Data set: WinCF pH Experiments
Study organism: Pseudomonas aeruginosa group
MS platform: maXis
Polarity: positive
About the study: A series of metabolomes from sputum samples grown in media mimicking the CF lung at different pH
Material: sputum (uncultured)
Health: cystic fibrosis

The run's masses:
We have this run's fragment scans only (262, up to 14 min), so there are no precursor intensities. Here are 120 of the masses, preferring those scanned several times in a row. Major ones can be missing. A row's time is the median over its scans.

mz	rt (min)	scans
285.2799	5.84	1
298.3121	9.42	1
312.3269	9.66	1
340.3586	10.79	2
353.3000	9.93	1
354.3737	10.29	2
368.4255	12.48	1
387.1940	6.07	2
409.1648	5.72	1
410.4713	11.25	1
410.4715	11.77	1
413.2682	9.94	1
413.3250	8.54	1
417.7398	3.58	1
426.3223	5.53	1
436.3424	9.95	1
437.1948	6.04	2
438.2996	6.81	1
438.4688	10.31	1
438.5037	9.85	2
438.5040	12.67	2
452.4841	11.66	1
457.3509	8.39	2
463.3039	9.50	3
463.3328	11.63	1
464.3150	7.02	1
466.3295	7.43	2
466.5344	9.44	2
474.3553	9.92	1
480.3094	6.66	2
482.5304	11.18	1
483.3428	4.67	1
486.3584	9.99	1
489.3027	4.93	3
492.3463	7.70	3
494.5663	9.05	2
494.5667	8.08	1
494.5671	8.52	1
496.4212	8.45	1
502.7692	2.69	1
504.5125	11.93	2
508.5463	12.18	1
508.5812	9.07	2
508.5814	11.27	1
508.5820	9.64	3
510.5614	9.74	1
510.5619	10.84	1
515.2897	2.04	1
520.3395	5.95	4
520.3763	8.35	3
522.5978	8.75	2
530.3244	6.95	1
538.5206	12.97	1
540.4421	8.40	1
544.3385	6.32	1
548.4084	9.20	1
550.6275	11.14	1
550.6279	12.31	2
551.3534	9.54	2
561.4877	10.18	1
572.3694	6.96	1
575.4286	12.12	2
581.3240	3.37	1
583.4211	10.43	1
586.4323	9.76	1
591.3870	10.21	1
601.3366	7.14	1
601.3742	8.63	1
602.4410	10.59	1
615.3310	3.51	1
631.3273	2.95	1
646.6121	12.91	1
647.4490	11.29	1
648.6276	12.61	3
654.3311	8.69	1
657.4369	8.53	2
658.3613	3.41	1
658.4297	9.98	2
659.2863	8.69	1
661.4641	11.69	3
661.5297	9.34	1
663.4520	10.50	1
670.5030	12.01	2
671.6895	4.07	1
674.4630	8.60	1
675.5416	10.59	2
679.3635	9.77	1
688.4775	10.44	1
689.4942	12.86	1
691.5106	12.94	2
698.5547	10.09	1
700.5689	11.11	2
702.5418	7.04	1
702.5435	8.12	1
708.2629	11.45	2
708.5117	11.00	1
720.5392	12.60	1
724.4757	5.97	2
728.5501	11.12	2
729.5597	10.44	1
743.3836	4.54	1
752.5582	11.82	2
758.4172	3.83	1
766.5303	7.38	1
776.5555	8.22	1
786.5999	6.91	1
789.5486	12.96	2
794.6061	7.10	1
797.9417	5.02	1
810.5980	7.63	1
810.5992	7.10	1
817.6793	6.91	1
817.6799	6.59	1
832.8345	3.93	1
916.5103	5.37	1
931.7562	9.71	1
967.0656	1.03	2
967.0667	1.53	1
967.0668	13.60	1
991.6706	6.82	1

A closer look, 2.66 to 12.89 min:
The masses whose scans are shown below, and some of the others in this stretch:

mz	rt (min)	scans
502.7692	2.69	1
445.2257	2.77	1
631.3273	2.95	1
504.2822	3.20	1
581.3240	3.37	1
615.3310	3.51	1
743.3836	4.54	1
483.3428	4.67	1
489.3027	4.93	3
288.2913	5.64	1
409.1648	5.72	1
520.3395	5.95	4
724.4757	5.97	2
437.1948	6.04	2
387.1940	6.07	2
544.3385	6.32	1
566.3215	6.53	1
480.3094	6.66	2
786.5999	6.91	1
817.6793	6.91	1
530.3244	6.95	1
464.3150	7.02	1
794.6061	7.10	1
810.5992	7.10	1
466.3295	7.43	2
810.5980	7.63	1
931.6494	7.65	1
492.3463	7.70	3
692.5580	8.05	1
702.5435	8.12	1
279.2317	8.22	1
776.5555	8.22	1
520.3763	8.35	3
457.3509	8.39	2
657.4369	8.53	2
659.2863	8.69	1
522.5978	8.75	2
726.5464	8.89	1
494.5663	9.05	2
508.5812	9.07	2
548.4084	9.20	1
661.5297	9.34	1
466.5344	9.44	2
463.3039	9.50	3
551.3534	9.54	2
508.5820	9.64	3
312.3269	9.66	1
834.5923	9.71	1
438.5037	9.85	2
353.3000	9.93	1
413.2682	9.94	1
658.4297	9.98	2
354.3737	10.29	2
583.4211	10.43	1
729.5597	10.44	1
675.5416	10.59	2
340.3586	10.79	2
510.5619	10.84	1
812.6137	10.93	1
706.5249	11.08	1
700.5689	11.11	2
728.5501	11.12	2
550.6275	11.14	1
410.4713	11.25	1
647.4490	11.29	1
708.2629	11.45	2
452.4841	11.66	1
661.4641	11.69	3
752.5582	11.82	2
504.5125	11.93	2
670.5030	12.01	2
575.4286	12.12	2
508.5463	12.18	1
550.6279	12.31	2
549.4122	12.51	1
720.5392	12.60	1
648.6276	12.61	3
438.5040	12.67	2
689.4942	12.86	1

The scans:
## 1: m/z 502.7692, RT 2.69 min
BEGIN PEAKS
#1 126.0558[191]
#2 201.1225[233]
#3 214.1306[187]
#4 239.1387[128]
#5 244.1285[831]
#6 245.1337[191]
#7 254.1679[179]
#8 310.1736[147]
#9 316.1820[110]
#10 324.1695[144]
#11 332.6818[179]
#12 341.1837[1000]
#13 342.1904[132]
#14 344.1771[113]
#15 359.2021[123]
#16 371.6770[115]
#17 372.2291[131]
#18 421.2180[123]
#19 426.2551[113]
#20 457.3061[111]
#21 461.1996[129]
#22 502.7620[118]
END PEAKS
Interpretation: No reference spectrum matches. No confident formula. Low-mass fragments fit 126.0558 C6H8NO2+.

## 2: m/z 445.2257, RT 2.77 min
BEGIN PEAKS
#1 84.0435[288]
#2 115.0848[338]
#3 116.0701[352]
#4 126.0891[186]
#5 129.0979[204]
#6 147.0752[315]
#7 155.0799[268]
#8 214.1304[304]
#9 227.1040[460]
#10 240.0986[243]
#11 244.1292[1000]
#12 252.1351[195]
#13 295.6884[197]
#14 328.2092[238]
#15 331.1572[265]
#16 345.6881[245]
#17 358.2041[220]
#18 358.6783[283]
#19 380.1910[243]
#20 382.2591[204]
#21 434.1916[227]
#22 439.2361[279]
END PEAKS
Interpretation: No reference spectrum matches. No confident formula. Low-mass fragments fit 147.0752 C5H11N2O3+, 116.0701 C5H10NO2+, 84.0435 C4H6NO+.

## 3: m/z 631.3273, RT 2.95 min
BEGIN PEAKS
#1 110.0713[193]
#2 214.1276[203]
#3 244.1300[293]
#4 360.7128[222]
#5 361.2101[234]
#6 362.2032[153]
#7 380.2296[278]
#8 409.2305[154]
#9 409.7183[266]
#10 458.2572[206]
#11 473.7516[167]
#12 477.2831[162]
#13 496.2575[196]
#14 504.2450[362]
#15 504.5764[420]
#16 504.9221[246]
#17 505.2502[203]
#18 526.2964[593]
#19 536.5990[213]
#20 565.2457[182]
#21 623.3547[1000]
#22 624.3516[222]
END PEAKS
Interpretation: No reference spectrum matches. No confident formula.

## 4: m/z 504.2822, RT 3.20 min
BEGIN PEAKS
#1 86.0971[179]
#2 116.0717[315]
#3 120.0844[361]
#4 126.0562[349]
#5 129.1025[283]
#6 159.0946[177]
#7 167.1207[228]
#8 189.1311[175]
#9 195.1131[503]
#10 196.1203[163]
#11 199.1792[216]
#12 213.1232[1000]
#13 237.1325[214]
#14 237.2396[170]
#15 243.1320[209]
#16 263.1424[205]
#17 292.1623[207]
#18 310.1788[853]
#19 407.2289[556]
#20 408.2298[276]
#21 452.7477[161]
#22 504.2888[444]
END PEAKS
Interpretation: Peaks explained: 407.2289 C20H31N4O5+, 310.1788 C20H24NO2+, 213.1232 C10H17N2O3+. Best ion formula, uncertain: C25H38N5O6+.
Chance of each structure for C25H37N5O6 [M+H]+: O=C(O)C1CCCN1C(=O)C1CCCN1C(=O)C1CCCN1C(=O)C1CCCN1C(=O)C1CCCN1, p=0.12 | not listed, p=0.88

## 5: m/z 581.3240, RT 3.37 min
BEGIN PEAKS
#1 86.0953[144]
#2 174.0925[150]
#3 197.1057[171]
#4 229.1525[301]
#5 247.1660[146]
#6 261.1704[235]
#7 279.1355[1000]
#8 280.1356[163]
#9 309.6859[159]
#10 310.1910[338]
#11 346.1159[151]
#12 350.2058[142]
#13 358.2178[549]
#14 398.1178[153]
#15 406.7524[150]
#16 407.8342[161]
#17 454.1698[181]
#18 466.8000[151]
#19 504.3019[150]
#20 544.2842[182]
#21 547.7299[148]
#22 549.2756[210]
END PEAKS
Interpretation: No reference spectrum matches. No confident formula. Low-mass fragments fit 86.0953 C5H12N+.

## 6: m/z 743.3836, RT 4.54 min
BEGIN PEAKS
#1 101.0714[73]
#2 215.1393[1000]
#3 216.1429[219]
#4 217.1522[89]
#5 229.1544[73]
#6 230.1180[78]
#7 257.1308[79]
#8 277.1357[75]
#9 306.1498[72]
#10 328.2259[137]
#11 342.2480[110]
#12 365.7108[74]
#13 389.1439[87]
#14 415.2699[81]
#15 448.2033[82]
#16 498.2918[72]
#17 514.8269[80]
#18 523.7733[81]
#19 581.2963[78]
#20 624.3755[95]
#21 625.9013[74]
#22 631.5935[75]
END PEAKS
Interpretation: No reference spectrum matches. No confident formula. Low-mass fragments fit 101.0714 C4H9N2O+.

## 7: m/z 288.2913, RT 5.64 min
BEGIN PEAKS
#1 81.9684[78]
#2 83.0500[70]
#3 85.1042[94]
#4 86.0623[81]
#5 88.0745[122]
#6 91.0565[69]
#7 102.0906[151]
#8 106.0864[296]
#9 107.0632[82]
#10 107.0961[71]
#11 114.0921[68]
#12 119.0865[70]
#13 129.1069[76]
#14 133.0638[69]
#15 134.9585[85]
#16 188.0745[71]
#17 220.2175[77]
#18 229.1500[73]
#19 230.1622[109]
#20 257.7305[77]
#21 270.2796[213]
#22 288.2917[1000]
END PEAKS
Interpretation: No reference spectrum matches. Tentative formulas, best first: C17H38NO2+ 0.44. Precursor loses H2O to 270.2796. Low-mass fragments fit 106.0864 C4H12NO2+, 83.0500 C5H7O+.

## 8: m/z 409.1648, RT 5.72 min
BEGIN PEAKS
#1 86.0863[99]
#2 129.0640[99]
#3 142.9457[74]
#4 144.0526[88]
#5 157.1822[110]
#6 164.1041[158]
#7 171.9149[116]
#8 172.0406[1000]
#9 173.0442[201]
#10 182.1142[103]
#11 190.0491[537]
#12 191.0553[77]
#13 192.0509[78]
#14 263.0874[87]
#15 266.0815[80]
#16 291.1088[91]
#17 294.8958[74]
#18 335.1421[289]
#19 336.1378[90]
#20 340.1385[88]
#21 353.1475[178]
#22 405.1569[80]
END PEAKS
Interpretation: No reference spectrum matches. No confident formula.

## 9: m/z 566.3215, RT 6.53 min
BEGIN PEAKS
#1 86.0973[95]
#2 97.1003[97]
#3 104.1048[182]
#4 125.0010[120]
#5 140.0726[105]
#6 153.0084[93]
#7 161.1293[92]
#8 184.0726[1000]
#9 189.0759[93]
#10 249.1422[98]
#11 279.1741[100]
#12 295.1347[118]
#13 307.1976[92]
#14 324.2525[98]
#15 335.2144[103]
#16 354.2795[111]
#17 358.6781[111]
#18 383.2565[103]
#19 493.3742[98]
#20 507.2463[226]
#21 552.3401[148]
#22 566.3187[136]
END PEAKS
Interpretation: Assigned product ions: 507.2463 C25H41NaO7P+, 354.2795 C24H36NO+. Best ion formula, uncertain: C28H50NNaO7P+.

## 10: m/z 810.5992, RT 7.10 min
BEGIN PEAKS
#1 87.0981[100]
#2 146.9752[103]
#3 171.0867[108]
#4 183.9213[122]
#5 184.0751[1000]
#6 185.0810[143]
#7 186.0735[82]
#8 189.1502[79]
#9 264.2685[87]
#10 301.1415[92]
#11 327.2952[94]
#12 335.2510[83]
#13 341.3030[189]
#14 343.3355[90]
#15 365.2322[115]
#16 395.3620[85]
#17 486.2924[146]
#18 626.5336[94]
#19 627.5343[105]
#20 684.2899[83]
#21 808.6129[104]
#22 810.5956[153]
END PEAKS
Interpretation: Probably PC 38:4, C46H84NO8P, as [M+H]+.

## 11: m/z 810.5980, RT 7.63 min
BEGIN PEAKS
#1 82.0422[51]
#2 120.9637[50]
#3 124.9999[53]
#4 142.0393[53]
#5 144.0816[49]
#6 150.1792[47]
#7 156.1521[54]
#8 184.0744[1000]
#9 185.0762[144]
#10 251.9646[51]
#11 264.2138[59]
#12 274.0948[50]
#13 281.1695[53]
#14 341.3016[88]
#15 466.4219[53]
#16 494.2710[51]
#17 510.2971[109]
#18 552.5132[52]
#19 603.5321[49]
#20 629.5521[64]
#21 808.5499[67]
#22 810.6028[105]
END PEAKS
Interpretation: Assigned ions: 603.5321 C39H71O4+, 552.5132 C38H66NO+, 510.2971 C27H45NO6P+, 466.4219 C29H56NO3+, 144.0816 C10H10N+, 124.9999 C2H6O4P+. PC 38:4, C46H84NO8P, [M+H]+; phosphatidylcholine by its class-specific fragments.

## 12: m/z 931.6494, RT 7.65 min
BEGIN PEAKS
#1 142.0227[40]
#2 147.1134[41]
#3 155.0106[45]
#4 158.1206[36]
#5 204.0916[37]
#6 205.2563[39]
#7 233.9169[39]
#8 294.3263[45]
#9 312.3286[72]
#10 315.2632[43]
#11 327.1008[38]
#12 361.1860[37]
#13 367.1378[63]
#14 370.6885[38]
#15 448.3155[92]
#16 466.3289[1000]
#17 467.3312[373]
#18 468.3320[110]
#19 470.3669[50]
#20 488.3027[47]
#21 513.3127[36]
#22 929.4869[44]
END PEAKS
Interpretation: Best ion formula, uncertain: C46H97N2O12P2+. A better scan would help confirm this.

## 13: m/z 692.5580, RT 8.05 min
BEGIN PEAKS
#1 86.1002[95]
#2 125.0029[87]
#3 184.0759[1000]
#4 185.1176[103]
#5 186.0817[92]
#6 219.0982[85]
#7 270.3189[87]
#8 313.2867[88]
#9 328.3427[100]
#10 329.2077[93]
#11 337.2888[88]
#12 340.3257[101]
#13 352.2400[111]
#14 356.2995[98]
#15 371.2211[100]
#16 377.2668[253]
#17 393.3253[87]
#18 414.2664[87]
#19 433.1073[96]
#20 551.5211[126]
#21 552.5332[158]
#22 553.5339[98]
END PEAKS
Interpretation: Fragment formulas: 552.5332 C35H70NO3+, 377.2668 C23H37O4+, 185.1176 C10H17O3+, 184.0759 C12H10NO+. Probably PC O-30:0, C38H78NO7P, as [M+H]+.

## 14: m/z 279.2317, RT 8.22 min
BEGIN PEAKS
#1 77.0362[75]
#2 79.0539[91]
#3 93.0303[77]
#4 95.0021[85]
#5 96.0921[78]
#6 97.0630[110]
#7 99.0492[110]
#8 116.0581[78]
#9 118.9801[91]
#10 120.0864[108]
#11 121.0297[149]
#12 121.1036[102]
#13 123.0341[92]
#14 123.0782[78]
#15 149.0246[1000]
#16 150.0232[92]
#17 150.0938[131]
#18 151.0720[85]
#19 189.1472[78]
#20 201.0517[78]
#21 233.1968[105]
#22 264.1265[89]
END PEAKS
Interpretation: Best ion formula, uncertain: C18H31O2+. Some main peaks are unassigned, so the spectrum may be mixed.

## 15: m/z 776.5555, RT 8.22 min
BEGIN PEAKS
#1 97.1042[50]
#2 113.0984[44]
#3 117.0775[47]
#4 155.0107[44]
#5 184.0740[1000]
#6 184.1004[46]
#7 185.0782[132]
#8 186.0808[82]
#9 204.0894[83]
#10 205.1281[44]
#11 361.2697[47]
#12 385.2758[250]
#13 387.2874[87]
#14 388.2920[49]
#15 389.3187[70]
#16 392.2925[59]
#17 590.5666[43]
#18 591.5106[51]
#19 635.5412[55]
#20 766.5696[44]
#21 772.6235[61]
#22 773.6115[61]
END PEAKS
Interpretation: Fragments: 635.5412 C43H71O3+, 387.2874 C25H39O3+, 184.0740 C5H15NO4P+, 155.0107 C3H8O5P+. Best ion formula, uncertain: C45H79NO7P+.

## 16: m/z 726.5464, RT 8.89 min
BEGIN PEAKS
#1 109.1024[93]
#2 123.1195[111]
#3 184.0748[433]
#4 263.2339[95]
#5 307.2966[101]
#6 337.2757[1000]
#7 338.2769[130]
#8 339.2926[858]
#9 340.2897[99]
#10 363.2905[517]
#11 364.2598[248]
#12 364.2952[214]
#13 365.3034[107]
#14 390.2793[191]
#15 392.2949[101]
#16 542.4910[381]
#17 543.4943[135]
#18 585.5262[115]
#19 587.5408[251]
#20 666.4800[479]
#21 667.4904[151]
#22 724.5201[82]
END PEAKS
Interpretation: Best ion formula, uncertain: C41H77NO7P+. A better scan would help confirm this.

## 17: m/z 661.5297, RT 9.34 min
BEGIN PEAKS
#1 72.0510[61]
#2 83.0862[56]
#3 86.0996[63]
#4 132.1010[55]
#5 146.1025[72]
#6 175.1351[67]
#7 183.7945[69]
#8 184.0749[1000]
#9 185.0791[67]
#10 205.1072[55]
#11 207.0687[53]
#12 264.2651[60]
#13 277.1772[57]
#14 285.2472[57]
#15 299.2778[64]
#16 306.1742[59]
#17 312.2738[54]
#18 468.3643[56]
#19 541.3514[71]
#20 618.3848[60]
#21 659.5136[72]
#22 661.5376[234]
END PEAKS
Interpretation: [M+H]+ of SM 31:1;O2, C36H73N2O6P (rule-based lipid annotation).

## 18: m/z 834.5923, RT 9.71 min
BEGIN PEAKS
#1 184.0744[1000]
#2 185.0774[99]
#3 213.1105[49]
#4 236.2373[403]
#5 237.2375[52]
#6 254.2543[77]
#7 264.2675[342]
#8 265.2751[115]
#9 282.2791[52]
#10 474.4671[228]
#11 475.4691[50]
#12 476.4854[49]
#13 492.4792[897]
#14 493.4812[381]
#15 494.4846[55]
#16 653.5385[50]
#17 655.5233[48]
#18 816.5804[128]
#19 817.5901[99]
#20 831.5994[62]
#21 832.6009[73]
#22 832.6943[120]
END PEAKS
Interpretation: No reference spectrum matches. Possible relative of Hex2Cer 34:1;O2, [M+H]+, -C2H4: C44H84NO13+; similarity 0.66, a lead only. No confident formula. Precursor loses H2O to 816.5804.

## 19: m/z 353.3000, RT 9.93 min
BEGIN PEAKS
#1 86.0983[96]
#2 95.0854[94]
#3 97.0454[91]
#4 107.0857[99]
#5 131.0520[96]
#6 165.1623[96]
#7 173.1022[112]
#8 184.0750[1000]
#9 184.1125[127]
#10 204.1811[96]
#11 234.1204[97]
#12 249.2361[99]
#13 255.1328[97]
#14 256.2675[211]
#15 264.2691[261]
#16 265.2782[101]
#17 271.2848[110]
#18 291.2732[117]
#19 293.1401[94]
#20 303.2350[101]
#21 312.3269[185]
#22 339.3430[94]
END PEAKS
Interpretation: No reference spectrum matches. No confident formula. Low-mass fragments fit 107.0857 C8H11+, 95.0854 C7H11+.

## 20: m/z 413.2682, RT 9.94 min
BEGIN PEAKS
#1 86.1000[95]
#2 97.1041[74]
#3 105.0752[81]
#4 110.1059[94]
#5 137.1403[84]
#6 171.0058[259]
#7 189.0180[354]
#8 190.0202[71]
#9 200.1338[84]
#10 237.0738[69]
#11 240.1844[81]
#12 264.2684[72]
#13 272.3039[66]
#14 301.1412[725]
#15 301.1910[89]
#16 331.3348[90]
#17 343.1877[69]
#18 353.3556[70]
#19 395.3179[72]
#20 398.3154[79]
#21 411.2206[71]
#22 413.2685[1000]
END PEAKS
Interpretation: Tentatively Diisooctyl phthalate, CC(C)CCCCCOC(=O)c1ccccc1C(=O)OCCCCCC(C)C or a related isomer (C24H38O4, [M+Na]+).

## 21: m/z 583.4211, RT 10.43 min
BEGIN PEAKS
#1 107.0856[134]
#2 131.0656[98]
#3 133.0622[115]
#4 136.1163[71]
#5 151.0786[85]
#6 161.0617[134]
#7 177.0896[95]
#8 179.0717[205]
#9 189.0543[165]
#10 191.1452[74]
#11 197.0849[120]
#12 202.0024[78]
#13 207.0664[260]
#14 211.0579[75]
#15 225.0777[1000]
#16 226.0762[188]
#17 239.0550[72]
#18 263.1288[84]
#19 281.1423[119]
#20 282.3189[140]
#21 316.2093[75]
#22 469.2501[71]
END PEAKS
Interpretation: Best ion formula, uncertain: C33H59O8+. This ion alone may not settle the call.

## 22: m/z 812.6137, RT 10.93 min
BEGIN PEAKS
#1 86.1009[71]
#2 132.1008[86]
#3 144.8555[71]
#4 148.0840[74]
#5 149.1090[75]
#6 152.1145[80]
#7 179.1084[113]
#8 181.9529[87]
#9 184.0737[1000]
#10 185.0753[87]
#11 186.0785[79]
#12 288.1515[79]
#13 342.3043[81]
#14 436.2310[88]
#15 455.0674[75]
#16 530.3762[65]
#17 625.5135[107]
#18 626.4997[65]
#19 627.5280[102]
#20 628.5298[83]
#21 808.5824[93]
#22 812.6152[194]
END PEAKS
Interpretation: Fragment formulas: 628.5298 C40H70NO4+, 625.5135 C34H74O7P+, 184.0737 C5H15NO4P+, 132.1008 C6H14NO2+. phosphatidylcholine; PC 38:3; C46H86NO8P; [M+H]+.

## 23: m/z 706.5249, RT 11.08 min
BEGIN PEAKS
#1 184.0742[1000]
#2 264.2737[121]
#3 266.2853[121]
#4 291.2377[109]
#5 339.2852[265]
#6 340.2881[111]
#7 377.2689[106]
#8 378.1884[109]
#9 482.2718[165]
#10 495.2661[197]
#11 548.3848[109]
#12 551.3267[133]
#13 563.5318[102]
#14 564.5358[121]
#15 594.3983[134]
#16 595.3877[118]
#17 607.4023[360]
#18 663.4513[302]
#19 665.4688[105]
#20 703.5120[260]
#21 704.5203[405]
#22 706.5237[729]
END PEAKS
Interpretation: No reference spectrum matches. No confident formula.

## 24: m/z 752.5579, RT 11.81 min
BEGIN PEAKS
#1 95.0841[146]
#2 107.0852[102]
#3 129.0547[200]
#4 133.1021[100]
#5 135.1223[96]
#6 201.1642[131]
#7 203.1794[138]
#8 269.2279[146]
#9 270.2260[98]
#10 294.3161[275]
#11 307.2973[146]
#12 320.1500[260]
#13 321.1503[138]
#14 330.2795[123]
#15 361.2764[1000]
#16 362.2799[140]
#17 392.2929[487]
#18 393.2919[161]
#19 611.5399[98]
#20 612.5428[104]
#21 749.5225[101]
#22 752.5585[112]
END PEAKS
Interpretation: Assigned ions: 307.2973 C21H39O+, 294.3161 C20H40N+, 269.2279 C20H29+, 203.1794 C15H23+, 201.1642 C15H21+, 129.0547 C6H9O3+. The ion is C43H79NO7P+. Likely class: Glycerophospholipids.

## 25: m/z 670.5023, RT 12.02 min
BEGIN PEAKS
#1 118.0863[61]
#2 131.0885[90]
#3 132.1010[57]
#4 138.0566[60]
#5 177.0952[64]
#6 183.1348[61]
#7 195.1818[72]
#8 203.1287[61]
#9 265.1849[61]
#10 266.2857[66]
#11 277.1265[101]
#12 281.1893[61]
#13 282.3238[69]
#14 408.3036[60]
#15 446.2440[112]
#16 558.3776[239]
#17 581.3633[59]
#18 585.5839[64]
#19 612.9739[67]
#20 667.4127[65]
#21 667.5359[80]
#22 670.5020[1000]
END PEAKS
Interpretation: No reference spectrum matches. No confident formula. Low-mass fragments fit 118.0863 C5H12NO2+.

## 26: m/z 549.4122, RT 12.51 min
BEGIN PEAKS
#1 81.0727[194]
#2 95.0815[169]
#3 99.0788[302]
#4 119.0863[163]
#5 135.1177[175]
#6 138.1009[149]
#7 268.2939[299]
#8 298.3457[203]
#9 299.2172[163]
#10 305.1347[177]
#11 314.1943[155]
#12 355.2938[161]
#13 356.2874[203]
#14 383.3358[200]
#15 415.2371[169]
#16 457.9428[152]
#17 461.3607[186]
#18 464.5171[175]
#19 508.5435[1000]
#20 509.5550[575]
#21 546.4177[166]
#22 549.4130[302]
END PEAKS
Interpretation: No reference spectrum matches. No confident formula. Low-mass fragments fit 135.1177 C10H15+, 119.0863 C9H11+.

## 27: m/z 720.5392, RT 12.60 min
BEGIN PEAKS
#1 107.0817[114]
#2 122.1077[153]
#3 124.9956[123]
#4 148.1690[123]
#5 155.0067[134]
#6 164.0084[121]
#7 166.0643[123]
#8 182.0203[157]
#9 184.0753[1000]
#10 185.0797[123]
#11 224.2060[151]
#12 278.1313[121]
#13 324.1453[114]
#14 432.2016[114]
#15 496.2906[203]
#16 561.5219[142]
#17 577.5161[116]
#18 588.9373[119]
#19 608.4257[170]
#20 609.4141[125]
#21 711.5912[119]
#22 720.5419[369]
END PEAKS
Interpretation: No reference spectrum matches. Tentative formulas, best first: C42H74NO8+ 0.39.

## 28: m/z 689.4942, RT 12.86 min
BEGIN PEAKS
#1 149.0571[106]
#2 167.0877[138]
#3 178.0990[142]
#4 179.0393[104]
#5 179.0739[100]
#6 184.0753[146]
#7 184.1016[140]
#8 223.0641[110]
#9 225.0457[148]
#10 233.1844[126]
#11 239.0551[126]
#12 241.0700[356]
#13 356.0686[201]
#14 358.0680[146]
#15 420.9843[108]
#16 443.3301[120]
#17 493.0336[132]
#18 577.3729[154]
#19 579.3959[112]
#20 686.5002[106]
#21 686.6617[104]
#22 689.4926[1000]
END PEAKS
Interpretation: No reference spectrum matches. No confident formula.

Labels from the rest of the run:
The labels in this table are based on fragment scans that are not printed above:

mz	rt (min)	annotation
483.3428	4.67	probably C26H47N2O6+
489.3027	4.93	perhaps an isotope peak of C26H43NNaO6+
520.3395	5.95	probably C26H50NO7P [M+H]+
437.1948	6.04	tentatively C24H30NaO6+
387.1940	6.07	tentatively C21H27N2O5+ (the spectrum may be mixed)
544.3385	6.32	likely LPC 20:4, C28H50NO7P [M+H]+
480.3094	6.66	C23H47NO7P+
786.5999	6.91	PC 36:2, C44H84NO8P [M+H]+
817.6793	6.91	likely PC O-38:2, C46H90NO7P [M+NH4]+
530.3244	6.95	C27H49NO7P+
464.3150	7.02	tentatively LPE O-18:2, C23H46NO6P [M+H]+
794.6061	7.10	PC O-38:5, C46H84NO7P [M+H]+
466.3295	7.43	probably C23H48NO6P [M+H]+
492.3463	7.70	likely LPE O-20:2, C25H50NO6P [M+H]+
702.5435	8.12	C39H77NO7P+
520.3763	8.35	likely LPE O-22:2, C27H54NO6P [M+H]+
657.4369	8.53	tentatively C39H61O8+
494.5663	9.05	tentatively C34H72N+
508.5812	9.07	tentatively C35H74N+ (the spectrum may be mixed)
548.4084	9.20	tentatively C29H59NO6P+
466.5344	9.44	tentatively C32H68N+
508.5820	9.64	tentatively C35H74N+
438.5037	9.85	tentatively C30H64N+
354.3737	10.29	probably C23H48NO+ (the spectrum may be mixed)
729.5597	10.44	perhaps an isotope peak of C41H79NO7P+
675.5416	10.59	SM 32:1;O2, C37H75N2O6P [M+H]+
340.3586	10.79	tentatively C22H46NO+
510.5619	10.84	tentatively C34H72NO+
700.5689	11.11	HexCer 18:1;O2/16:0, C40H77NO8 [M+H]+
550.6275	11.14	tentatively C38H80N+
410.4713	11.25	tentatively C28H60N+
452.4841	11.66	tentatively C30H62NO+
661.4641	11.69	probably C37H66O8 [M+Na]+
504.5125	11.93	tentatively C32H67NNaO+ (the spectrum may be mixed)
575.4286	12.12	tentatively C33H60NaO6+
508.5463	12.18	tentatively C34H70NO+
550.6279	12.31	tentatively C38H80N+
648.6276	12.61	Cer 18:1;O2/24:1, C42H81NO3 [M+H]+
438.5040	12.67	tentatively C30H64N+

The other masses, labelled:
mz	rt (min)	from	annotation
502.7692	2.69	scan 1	not assigned
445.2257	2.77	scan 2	not assigned
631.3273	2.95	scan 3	not assigned
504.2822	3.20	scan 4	tentatively C25H38N5O6+
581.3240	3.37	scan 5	not assigned
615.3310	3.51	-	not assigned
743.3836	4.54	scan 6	not assigned
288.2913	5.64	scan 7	not assigned
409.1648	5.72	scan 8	not assigned
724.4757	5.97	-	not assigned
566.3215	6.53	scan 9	tentatively C28H50NNaO7P+
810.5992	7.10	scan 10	likely PC 38:4, C46H84NO8P [M+H]+
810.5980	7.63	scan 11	PC 38:4, C46H84NO8P [M+H]+
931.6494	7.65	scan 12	tentatively C46H97N2O12P2+
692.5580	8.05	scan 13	likely PC O-30:0, C38H78NO7P [M+H]+
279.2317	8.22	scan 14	tentatively C18H31O2+ (the spectrum may be mixed)
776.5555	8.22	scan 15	tentatively C45H79NO7P+
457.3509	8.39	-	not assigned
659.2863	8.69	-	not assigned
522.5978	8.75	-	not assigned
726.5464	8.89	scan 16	tentatively C41H77NO7P+
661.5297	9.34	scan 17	SM 31:1;O2, C36H73N2O6P [M+H]+
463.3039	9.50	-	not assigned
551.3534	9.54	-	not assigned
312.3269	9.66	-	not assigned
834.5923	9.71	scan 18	not assigned
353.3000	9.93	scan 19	not assigned
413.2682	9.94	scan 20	tentatively Diisooctyl phthalate or an isomer, C24H38O4 [M+Na]+, usually a lab contaminant
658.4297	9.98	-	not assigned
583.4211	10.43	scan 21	tentatively C33H59O8+
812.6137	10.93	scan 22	PC 38:3, C46H86NO8P [M+H]+
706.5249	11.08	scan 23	not assigned
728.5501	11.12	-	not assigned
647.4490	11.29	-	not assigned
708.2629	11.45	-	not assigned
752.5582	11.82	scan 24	C43H79NO7P+
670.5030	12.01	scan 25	not assigned
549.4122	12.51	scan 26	not assigned
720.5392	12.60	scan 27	not assigned
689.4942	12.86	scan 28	not assigned